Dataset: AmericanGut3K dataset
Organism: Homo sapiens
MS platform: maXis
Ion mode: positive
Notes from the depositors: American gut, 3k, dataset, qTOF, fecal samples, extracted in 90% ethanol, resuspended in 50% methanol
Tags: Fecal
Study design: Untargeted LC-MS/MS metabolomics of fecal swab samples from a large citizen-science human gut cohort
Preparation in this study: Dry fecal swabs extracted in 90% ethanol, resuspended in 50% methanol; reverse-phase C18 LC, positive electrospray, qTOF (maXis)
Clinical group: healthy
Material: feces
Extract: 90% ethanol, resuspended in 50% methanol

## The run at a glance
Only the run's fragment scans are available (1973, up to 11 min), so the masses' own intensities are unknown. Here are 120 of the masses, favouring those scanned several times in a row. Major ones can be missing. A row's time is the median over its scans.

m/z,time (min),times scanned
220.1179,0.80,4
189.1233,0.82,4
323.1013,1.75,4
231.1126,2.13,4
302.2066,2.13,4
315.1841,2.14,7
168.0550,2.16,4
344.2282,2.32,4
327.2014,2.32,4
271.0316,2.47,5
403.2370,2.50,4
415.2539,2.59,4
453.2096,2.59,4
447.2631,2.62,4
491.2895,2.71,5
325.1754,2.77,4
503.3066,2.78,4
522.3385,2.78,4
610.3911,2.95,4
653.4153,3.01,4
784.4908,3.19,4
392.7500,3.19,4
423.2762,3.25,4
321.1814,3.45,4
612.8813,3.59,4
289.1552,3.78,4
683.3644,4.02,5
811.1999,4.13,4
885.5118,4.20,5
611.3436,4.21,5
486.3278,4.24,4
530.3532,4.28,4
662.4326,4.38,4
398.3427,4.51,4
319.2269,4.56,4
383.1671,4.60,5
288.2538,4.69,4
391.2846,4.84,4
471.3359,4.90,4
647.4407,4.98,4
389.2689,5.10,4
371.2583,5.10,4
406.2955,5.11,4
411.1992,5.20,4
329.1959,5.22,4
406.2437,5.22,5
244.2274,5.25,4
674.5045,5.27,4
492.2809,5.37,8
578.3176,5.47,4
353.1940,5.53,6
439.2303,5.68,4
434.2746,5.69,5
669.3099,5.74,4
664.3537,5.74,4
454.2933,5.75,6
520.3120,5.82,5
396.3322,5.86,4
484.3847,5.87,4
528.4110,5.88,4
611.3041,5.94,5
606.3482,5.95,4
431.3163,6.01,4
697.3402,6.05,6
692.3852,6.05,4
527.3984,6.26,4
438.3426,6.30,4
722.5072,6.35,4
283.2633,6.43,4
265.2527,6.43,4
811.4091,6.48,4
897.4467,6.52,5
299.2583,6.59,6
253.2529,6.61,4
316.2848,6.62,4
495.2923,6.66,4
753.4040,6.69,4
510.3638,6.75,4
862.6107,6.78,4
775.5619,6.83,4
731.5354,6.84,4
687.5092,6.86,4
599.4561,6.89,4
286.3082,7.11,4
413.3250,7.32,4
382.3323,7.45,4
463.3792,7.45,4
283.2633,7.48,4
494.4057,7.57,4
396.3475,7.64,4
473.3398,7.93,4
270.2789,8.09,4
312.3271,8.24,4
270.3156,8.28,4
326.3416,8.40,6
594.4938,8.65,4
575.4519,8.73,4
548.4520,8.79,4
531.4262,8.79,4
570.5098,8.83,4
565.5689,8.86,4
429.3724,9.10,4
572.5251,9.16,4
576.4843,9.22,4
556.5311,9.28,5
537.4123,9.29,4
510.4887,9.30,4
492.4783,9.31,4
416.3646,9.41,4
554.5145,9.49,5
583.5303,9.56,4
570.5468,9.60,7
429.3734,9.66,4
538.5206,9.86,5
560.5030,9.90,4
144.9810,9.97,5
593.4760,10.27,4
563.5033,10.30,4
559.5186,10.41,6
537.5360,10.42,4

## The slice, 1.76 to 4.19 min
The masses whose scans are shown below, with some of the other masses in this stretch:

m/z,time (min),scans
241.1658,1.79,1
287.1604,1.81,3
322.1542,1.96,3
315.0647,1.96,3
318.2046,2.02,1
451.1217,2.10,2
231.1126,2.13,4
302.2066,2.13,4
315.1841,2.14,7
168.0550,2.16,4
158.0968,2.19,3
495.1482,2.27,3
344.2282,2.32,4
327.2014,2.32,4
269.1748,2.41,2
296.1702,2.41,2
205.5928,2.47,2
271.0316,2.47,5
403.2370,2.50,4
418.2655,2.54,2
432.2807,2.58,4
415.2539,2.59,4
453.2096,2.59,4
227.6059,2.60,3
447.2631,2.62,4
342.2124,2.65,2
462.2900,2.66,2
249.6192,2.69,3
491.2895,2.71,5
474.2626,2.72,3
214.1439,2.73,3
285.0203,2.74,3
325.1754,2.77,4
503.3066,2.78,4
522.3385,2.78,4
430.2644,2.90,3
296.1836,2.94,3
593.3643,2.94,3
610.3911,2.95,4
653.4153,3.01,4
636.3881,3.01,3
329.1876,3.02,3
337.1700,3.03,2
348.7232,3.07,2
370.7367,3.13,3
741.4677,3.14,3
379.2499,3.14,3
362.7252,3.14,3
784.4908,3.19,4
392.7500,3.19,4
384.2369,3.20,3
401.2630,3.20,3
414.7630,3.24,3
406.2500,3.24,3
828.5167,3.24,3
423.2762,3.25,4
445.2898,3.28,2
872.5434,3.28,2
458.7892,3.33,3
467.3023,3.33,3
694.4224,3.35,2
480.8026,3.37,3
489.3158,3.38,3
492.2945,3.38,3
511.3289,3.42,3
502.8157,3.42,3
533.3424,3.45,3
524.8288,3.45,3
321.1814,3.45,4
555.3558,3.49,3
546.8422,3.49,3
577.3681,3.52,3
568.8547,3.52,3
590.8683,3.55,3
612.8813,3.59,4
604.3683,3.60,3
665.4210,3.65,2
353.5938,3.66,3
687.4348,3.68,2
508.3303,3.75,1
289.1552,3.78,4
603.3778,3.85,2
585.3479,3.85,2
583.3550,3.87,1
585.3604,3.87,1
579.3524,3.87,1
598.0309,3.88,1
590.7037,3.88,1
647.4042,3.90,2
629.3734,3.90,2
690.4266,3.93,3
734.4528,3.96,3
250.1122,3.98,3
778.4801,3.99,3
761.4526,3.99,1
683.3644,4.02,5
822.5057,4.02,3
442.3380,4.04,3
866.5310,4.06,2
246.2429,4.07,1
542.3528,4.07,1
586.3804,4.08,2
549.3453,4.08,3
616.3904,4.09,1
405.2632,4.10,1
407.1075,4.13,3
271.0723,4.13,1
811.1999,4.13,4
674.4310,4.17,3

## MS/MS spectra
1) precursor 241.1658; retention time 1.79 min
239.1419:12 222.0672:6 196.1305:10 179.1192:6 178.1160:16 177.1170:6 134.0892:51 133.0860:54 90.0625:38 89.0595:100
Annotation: Ion formula probably C11H21N4O2+. Another ion of the same compound would help confirm this.

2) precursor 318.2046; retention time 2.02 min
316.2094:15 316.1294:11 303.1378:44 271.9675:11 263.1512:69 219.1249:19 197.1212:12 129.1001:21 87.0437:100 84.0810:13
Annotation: Low-mass fragments fit 87.0437 C4H7O2+, 84.0810 C5H10N+. Formula: undetermined. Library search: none.

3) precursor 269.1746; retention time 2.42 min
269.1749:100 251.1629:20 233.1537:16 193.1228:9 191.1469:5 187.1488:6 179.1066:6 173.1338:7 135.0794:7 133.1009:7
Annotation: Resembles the [M+H]+ spectrum of 14-Hydroxy-Parthenolide (C=C1C(=O)OC2C1CCC(CO)=CCCC1(C)OC21, m/z 265.1434); the precursor differs by +H4. Formula C15H24O4, [M+H]+. The formula is firmer than the structure.
Assigned peaks:
- 135.0794 C9H11O+ (loss of C6H14O3)
- 187.1488 C14H19+
- 193.1228 C12H17O2+ (loss of C3H8O2)
- 233.1537 C15H21O2+ (loss of 2 H2O)
- 251.1629 C15H23O3+ (loss of H2O)
- 269.1749 C15H25O4+ precursor

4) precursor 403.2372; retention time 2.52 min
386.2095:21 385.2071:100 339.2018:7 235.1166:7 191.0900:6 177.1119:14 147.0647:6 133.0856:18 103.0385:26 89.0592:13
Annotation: Probably not a sample metabolite as such: magnesium adduct ion, MgC14H36N4O6Na+. Estimated probability 0.73.

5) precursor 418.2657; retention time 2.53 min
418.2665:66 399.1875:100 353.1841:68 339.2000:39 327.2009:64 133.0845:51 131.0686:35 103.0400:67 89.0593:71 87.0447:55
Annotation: Losses from the precursor: C3H9NO2 to 327.2009. Low-mass fragments fit 89.0593 C4H9O2+, 87.0447 C4H7O2+. Possible markers: 89.0593 (polyethylene glycol unit). Formula: undetermined. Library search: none.

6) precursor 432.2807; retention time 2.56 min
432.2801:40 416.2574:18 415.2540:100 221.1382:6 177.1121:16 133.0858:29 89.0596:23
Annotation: [M+NH4]+ of C18H38O10, probably Nonaethylene glycol, OCCOCCOCCOCCOCCOCCOCCOCCOCCO. Estimated probability 0.87. Class: Organooxygen compounds.
Structure candidates for C18H38O10 [M+NH4]+, most likely first:
- Nonaethylene glycol, OCCOCCOCCOCCOCCOCCOCCOCCOCCO (87%)
- not listed (13%)
Assigned peaks:
- 89.0596 C4H9O2+ (piece *CCOCCO)
- 177.1121 C8H17O4+ (piece *CCOCCOCCOCCO)
- 221.1382 C10H21O5+ (piece *CCOCCOCCOCCOCCO)
- 415.2540 C18H39O10+ (loss of NH3)
- 432.2801 C18H42NO10+ precursor

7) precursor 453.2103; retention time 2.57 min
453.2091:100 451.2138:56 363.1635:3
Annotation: Comes out with scan 6, and together they fit one molecule, C18H38O10, as [M+NH4]+ there and [M+K]+ here. So this ion is probably C18H38KO10+.

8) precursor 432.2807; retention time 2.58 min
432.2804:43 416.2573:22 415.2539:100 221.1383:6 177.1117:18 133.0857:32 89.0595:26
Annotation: [M+NH4]+ of C18H38O10, probably Nonaethylene glycol, OCCOCCOCCOCCOCCOCCOCCOCCOCCO. Estimated probability 0.87. Class: Organooxygen compounds.
Structure candidates for C18H38O10 [M+NH4]+, most likely first:
- Nonaethylene glycol, OCCOCCOCCOCCOCCOCCOCCOCCOCCO (87%)
- not listed (13%)
Assigned peaks:
- 89.0595 C4H9O2+ (piece *CCOCCO)
- 177.1117 C8H17O4+ (piece *CCOCCOCCOCCO)
- 221.1383 C10H21O5+ (piece *CCOCCOCCOCCOCCO)
- 415.2539 C18H39O10+ (loss of NH3)
- 432.2804 C18H42NO10+ precursor

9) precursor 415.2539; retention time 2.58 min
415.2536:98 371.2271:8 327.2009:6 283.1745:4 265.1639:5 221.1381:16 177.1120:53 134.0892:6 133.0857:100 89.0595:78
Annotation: Elutes with scan 6, and together they fit one molecule, C18H38O10, as [M+NH4]+ there and [M+H]+ here. C18H38O10, seen as [M+H]+. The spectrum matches Nonaethylene glycol, OCCOCCOCCOCCOCCOCCOCCOCCOCCO (MSI level 2). Class: Organic oxygen compounds > Organooxygen compounds.
Assigned peaks:
- 89.0595 C4H9O2+ (piece *CCOCCO)
- 177.1120 C8H17O4+ (piece *CCOCCOCCOCCO)
- 221.1381 C10H21O5+ (piece *CCOCCOCCOCCOCCO)
- 265.1639 C12H25O6+ (piece *CCOCCOCCOCCOCCOCCO)
- 283.1745 C12H27O7+ (piece *OCCOCCOCCOCCOCCOCCO)
- 327.2009 C14H31O8+ (piece *OCCOCCOCCOCCOCCOCCOCCO)
- 371.2271 C16H35O9+ (loss of C2H4O)
- 415.2536 C18H39O10+ precursor

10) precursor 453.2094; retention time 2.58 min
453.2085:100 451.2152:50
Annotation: Elutes with scan 6, and the two masses fit one molecule, C18H38O10, as [M+NH4]+ there and [M+K]+ here. That would make the ion C18H38KO10+.

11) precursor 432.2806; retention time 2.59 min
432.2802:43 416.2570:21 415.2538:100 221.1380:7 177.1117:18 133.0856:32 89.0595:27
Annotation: [M+NH4]+ of C18H38O10, probably Nonaethylene glycol, OCCOCCOCCOCCOCCOCCOCCOCCOCCO. Estimated probability 0.87. Class: Organooxygen compounds.
Structure candidates for C18H38O10 [M+NH4]+, most likely first:
- Nonaethylene glycol, OCCOCCOCCOCCOCCOCCOCCOCCOCCO (87%)
- not listed (13%)
Assigned peaks:
- 89.0595 C4H9O2+ (piece *CCOCCO)
- 177.1117 C8H17O4+ (piece *CCOCCOCCOCCO)
- 221.1380 C10H21O5+ (piece *CCOCCOCCOCCOCCO)
- 415.2538 C18H39O10+ (loss of NH3)
- 432.2802 C18H42NO10+ precursor

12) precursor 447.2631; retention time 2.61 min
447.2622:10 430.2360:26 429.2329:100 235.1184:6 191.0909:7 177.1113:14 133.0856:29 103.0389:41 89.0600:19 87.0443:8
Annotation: Low-mass fragments fit 103.0389 C4H7O3+, 89.0600 C4H9O2+, 87.0443 C4H7O2+. Possible markers: 89.0600 (polyethylene glycol unit). Formula: undetermined. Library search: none.

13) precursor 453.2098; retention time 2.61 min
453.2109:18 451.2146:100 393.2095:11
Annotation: Comes out with scan 6, and the two masses fit one molecule, C18H38O10, as [M+NH4]+ there and [M+K]+ here. So this ion is probably C18H38KO10+.

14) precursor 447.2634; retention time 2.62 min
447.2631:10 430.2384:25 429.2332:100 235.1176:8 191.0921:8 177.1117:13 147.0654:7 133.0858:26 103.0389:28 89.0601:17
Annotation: Low-mass fragments fit 103.0389 C4H7O3+, 89.0601 C4H9O2+. Possible markers: 89.0601 (polyethylene glycol unit). Formula: undetermined. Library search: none.

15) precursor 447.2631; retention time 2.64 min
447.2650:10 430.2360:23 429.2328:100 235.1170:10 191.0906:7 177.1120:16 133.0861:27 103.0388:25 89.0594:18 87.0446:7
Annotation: Low-mass fragments fit 103.0388 C4H7O3+, 89.0594 C4H9O2+, 87.0446 C4H7O2+. Possible markers: 89.0594 (polyethylene glycol unit). Formula: undetermined. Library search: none.

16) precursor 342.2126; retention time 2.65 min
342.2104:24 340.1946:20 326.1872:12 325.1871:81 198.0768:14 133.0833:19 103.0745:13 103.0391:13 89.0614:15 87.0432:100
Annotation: Ion formula probably C14H32NO8+. Estimated probability 0.58.
Structure candidates for C14H28O8 [M+NH4]+, most likely first:
- formylmethyl hexaethylene glycol, O=CCOCCOCCOCCOCCOCCOCCO (38%)
- not listed (62%)
Assigned peaks:
- 87.0432 C4H7O2+
- 103.0391 C4H7O3+
- 103.0745 C5H11O2+
- 325.1871 C14H29O8+ (loss of NH3)
- 342.2104 C14H32NO8+ precursor

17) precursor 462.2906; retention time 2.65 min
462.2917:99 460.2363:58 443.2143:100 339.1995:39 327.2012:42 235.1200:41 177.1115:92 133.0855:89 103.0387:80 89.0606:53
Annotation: Ion formula probably C19H44NO11+. Estimated probability 0.80.
Assigned peaks:
- 103.0387 C4H7O3+
- 177.1115 C8H17O4+
- 235.1200 C13H17NO3+•
- 327.2012 C14H31O8+ (loss of C5H13NO3)
- 462.2917 C19H44NO11+ precursor

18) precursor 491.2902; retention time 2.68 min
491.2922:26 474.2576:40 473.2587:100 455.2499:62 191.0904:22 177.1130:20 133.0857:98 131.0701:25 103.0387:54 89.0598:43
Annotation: Ion formula probably C28H44O5P+. The call may need more than this one scan.

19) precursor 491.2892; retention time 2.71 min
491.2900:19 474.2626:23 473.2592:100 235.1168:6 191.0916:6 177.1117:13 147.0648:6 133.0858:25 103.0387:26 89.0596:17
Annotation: Ion formula probably C28H44O5P+. The call may need more than this one scan.

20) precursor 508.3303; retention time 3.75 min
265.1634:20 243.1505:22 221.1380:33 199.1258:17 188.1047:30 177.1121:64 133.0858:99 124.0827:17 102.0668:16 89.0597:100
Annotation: Ion formula probably C28H46NO7+. This scan alone may not settle the call. Estimated probability 0.69.
Assigned peaks:
- 265.1634 C12H25O6+

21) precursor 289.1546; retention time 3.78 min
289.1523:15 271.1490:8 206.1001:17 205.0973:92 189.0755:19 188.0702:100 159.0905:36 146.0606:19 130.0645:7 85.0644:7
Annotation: [M+H]+ of C16H20N2O3. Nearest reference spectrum Trp-C5:0, CCCCC(=O)NC(Cc1c[nH]c2ccccc12)C(=O)O; the fit is partial, so an isomer is as likely.
Assigned peaks:
- 85.0644 C5H9O+
- 130.0645 C9H8N+ (loss of C7H13NO3)
- 146.0606 C9H8NO+ (loss of C7H13NO2)
- 159.0905 C10H11N2+ (loss of C6H10O3)
- 188.0702 C11H10NO2+ (loss of C5H11NO)
- 205.0973 C11H13N2O2+ (loss of C5H8O)
- 289.1523 C16H21N2O3+ precursor

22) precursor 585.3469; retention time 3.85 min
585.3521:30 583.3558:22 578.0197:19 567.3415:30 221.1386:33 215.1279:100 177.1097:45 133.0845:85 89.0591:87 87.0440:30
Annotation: Ion formula probably C27H53O13+. This scan alone may not settle the call.

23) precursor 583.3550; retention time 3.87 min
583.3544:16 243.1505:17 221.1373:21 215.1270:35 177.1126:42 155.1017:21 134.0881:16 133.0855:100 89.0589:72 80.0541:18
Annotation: Low-mass fragments fit 89.0589 C4H9O2+. Possible markers: 89.0589 (polyethylene glycol unit). Formula: undetermined. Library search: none.

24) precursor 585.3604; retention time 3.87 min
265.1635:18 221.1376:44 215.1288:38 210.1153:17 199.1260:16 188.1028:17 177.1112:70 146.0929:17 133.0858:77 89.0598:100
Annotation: Low-mass fragments fit 89.0598 C4H9O2+. Possible markers: 89.0598 (polyethylene glycol unit). Formula: undetermined. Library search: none.

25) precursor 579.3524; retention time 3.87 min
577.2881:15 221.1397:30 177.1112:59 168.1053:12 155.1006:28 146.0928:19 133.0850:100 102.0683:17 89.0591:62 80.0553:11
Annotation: Ion formula probably C32H51O9+. This scan alone may not settle the call. Estimated probability 0.86.

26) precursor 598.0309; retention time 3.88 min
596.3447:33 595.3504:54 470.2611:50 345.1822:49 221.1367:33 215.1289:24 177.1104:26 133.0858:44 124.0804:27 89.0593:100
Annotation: Low-mass fragments fit 89.0593 C4H9O2+. Possible markers: 89.0593 (polyethylene glycol unit). Formula: undetermined. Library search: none.

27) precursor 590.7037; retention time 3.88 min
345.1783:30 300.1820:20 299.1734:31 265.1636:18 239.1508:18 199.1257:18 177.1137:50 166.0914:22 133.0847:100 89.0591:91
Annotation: Low-mass fragments fit 89.0591 C4H9O2+. Possible markers: 89.0591 (polyethylene glycol unit). Formula: undetermined. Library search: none.

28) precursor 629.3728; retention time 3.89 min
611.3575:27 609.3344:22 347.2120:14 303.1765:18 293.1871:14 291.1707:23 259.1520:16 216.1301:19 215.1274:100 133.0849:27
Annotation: C29H57O14+; most likely C29H56O14 as [M+H]+. No structure assigned. This scan alone may not settle the call. Estimated probability 0.75.
Structure candidates for C29H56O14 [M+H]+, most likely first:
- C#CCOCCOCCOCCOCCOCCOCCOCCOCCOCCOCCOCCOCCOCCO (27%)
- not listed (73%)
Assigned peaks:
- 215.1274 C11H19O4+
- 259.1520 C13H23O5+

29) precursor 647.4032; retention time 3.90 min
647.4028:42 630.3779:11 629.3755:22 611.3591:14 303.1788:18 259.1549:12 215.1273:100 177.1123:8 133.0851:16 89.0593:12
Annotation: Losses from the precursor: NH3 to 630.3779. Low-mass fragments fit 89.0593 C4H9O2+. Ranked ion formulas (unconfirmed): C34H55N4O8+, score 0.16. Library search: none.

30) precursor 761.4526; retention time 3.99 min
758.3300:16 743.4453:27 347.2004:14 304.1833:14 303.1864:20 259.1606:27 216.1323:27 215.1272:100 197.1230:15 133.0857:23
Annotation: The ion is C35H69O17+. This scan alone may not settle the call.

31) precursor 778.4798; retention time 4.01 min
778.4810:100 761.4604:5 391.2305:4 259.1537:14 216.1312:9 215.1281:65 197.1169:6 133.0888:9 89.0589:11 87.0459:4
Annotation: Ion formula probably C35H72NO17+. Estimated probability 0.58.
Structure candidates for C35H68O17 [M+NH4]+, most likely first:
- C#CCOCCOCCOCCOCCOCCOCCOCCOCCOCCOCCOCCOCCOCCOCCOCCOCCO (20%)
- not listed (80%)
Assigned peaks:
- 89.0589 C4H9O2+
- 197.1169 C11H17O3+
- 215.1281 C11H19O4+
- 259.1537 C13H23O5+
- 391.2305 C19H35O8+
- 778.4810 C35H72NO17+ precursor

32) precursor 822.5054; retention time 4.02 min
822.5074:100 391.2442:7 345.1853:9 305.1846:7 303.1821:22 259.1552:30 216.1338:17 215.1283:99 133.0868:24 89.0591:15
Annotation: The ion is C37H76NO18+. This scan alone may not settle the call. Estimated probability 0.91.
Assigned peaks:
- 89.0591 C4H9O2+
- 215.1283 C11H19O4+
- 259.1552 C13H23O5+
- 303.1821 C18H25NO3+•
- 345.1853 C24H25O2+
- 822.5074 C37H76NO18+ precursor

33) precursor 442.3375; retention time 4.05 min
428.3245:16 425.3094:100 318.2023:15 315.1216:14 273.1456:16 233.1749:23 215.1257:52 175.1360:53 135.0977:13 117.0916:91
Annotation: Ion formula probably C21H48NO8+. Estimated probability 0.60.
Assigned peaks:
- 117.0916 C6H13O2+
- 175.1360 C12H17N+•
- 233.1749 C12H25O4+
- 425.3094 C21H45O8+ (loss of NH3)

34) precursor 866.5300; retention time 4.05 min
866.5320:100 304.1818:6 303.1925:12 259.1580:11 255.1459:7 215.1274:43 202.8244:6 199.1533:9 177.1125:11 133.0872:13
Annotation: The ion is C39H80NO19+. This scan alone may not settle the call.

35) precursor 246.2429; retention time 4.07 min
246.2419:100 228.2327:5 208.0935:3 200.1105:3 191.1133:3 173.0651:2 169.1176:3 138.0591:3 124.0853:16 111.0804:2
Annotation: Ion formula probably C14H32NO2+.

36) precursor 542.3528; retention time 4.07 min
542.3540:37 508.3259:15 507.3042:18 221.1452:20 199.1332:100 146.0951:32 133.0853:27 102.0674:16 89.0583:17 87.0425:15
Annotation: Ion formula probably C25H52NO11+. This scan alone may not settle the call. Estimated probability 0.81.
Assigned peaks:
- 199.1332 C11H19O3+
- 542.3540 C25H52NO11+ precursor

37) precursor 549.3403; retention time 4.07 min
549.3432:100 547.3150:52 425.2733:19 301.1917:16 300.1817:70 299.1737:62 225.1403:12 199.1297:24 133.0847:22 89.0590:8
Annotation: C32H45N4O4+; most likely C32H44N4O4 as [M+H]+. No structure assigned. This scan alone may not settle the call. Estimated probability 0.70.
Assigned peaks:
- 299.1737 C18H23N2O2+
- 300.1817 C18H24N2O2+•
- 301.1917 C18H25N2O2+
- 549.3432 C32H45N4O4+ precursor

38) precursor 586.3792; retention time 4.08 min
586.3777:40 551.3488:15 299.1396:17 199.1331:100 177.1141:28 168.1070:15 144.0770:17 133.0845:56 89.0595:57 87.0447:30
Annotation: Ion formula probably C27H56NO12+. This scan alone may not settle the call. Estimated probability 0.81.
Assigned peaks:
- 87.0447 C4H7O2+
- 89.0595 C4H9O2+
- 177.1141 C11H15NO+•
- 199.1331 C11H19O3+
- 586.3777 C27H56NO12+ precursor

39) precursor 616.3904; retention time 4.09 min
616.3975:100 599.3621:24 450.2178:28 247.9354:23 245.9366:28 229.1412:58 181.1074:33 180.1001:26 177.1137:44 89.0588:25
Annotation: Losses from the precursor: NH3 to 599.3621. Low-mass fragments fit 89.0588 C4H9O2+. Possible markers: 89.0588 (polyethylene glycol unit). Formula: undetermined. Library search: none.

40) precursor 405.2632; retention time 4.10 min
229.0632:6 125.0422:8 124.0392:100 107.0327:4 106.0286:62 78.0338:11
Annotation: Ion formula probably C24H37O5+. This scan alone may not settle the call. Some main peaks are unassigned, so the spectrum may be mixed.

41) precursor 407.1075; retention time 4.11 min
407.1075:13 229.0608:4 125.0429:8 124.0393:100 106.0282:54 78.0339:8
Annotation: Low-mass fragments fit 78.0339 C5H4N+. Formula: undetermined. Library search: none.

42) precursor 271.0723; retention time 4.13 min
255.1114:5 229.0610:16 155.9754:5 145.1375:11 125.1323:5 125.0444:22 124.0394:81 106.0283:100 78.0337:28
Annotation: Losses from the precursor: C2H2O to 229.0610. Low-mass fragments fit 124.0394 C6H6NO2+, 78.0337 C5H4N+. Ranked ion formulas (unconfirmed): C14H11N2O4+, score 0.25. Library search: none.

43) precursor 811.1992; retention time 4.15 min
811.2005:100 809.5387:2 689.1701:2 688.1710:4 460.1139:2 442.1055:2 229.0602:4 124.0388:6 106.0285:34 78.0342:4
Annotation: [M+H]+ of C42H30N6O12, probably inositol hexanicotinate, O=C(OC1C(OC(=O)c2cccnc2)C(OC(=O)c2cccnc2)C(OC(=O)c2cccnc2)C(OC(=O)c2cccnc2)C1OC(=O)c1cccnc1)c1cccnc1. Estimated probability 0.79. Class: Carboxylic acids and derivatives.
Structure candidates for C42H30N6O12 [M+H]+, most likely first:
- inositol hexanicotinate, O=C(OC1C(OC(=O)c2cccnc2)C(OC(=O)c2cccnc2)C(OC(=O)c2cccnc2)C(OC(=O)c2cccnc2)C1OC(=O)c1cccnc1)c1cccnc1 (79%)
- not listed (21%)
Assigned peaks:
- 78.0342 C5H4N+ (piece *c1cccnc1)
- 106.0285 C6H4NO+ (piece *C(=O)c1cccnc1)
- 124.0388 C6H6NO2+ (piece *OC(=O)c1cccnc1)
- 229.0602 C12H9N2O3+
- 688.1710 C41H26N3O8+ (loss of CH5N3O4)
- 811.2005 C42H31N6O12+ precursor

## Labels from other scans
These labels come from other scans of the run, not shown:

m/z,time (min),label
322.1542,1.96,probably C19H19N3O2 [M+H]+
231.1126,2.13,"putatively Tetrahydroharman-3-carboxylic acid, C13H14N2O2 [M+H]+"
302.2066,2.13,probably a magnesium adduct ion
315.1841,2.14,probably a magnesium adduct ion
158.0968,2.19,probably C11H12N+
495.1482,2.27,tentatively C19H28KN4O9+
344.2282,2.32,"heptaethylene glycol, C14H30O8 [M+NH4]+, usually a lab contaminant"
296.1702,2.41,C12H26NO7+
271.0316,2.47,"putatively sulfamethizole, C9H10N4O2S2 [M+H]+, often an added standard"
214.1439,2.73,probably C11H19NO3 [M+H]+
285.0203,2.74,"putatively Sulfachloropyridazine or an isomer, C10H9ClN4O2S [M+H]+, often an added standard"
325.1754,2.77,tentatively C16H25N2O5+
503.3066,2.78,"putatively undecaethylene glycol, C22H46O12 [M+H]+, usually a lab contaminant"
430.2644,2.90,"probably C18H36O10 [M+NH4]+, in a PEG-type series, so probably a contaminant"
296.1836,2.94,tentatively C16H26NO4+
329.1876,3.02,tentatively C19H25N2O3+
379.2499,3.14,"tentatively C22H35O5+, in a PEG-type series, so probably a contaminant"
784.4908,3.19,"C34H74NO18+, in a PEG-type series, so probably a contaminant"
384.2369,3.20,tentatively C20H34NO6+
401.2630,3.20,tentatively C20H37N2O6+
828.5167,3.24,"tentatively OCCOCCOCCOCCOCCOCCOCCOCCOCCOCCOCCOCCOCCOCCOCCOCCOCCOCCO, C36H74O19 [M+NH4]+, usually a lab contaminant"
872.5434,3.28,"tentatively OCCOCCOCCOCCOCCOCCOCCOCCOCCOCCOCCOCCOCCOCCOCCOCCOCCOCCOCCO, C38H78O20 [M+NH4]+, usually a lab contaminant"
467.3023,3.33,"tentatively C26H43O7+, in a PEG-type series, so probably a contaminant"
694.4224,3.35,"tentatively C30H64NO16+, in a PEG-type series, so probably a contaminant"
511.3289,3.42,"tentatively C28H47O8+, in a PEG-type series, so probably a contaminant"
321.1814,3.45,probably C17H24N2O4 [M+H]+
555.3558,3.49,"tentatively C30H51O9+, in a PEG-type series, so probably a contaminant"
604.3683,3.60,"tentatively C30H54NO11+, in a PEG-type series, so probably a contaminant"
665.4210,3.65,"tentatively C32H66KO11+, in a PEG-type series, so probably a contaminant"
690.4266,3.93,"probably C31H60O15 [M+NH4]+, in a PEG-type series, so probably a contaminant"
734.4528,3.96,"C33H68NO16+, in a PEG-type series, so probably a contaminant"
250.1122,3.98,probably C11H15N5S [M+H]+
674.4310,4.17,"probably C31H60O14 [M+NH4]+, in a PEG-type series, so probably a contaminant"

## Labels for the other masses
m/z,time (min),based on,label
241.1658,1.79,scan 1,tentatively C11H21N4O2+
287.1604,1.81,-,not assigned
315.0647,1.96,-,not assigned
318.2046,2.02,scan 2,not assigned
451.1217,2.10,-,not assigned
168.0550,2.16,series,"likely an ethoxylated polymer, in a series 44.026 Da apart in neutral mass"
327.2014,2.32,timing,"probably [M+H]+ of the molecule that gives 344.2282 (heptaethylene glycol), usually a lab contaminant"
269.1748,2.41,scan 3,probably C15H24O4 [M+H]+
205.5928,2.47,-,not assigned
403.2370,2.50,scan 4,probably a magnesium adduct ion
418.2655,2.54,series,"likely an ethoxylated polymer, in a series 44.026 Da apart in neutral mass"
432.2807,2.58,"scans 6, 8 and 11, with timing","probably [M+NH4]+ of the molecule that gives 415.2539 (putatively Nonaethylene glycol), usually a lab contaminant"
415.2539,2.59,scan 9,"putatively Nonaethylene glycol, C18H38O10 [M+H]+, usually a lab contaminant"
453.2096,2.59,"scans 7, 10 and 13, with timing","probably [M+K]+ of the molecule that gives 415.2539 (putatively Nonaethylene glycol), usually a lab contaminant"
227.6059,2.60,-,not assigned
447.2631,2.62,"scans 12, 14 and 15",not assigned
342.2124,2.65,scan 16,tentatively C14H32NO8+
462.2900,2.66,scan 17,"tentatively C19H44NO11+, in a PEG-type series, so probably a contaminant"
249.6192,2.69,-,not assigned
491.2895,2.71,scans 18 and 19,tentatively C28H44O5P+
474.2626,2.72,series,"likely an ethoxylated polymer, in a series 44.026 Da apart in neutral mass"
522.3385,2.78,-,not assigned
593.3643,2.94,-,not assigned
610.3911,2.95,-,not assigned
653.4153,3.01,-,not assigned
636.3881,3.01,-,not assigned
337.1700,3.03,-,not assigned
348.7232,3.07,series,"likely an ethoxylated polymer, in a series 44.026 Da apart in neutral mass"
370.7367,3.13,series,"likely an ethoxylated polymer, in a series 44.026 Da apart in neutral mass"
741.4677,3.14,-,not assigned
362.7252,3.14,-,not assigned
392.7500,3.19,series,"likely an ethoxylated polymer, in a series 44.026 Da apart in neutral mass"
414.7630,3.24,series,"likely an ethoxylated polymer, in a series 44.026 Da apart in neutral mass"
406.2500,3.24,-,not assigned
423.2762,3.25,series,"likely an ethoxylated polymer, in a series 44.026 Da apart in neutral mass"
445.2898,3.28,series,"likely an ethoxylated polymer, in a series 44.026 Da apart in neutral mass"
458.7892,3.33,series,"likely an ethoxylated polymer, in a series 44.026 Da apart in neutral mass"
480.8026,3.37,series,"likely an ethoxylated polymer, in a series 44.026 Da apart in neutral mass"
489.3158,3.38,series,"likely an ethoxylated polymer, in a series 44.026 Da apart in neutral mass"
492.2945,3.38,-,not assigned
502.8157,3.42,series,"likely an ethoxylated polymer, in a series 44.026 Da apart in neutral mass"
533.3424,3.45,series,"likely an ethoxylated polymer, in a series 44.026 Da apart in neutral mass"
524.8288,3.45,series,"likely an ethoxylated polymer, in a series 44.026 Da apart in neutral mass"
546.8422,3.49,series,"likely an ethoxylated polymer, in a series 44.026 Da apart in neutral mass"
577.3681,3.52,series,"likely an ethoxylated polymer, in a series 44.026 Da apart in neutral mass"
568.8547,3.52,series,"likely an ethoxylated polymer, in a series 44.026 Da apart in neutral mass"
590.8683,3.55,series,"likely an ethoxylated polymer, in a series 44.026 Da apart in neutral mass"
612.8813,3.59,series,"likely an ethoxylated polymer, in a series 44.026 Da apart in neutral mass"
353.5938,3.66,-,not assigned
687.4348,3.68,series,"likely an ethoxylated polymer, in a series 44.026 Da apart in neutral mass"
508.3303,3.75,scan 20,tentatively C28H46NO7+
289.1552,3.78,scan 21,"tentatively Trp-C5:0 or an isomer, C16H20N2O3 [M+H]+"
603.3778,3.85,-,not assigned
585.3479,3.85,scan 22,tentatively C27H53O13+
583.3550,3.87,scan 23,not assigned
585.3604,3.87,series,"likely an ethoxylated polymer, in a series 44.026 Da apart in neutral mass"
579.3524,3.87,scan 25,tentatively C32H51O9+
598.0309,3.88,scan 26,not assigned
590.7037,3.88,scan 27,not assigned
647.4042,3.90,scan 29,not assigned
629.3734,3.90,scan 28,probably C29H56O14 [M+H]+
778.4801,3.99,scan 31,"tentatively C35H72NO17+, in a PEG-type series, so probably a contaminant"
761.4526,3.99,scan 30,probably C35H69O17+
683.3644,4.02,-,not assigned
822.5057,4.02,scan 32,"probably C37H76NO18+, in a PEG-type series, so probably a contaminant"
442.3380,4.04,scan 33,tentatively C21H48NO8+
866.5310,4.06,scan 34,"probably C39H80NO19+, in a PEG-type series, so probably a contaminant"
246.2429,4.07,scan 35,tentatively C14H32NO2+
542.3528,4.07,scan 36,"tentatively C25H52NO11+, in a PEG-type series, so probably a contaminant"
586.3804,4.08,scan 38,"tentatively C27H56NO12+, in a PEG-type series, so probably a contaminant"
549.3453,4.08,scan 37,probably C32H44N4O4 [M+H]+
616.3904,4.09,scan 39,not assigned
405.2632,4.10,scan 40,tentatively C24H37O5+ (the spectrum may be mixed)
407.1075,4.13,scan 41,not assigned
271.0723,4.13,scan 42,not assigned
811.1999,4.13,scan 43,"likely inositol hexanicotinate, C42H30N6O12 [M+H]+"

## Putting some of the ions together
- At 2.32 min, 2 masses probably come from one molecule, heptaethylene glycol (C14H30O8), usually a lab contaminant: 344.2282 [M+NH4]+ and 327.2014 [M+H]+.
- At 2.59 min, 3 masses probably come from one molecule, putatively Nonaethylene glycol (C18H38O10), usually a lab contaminant: 415.2539 [M+H]+, 432.2807 [M+NH4]+ and 453.2096 [M+K]+.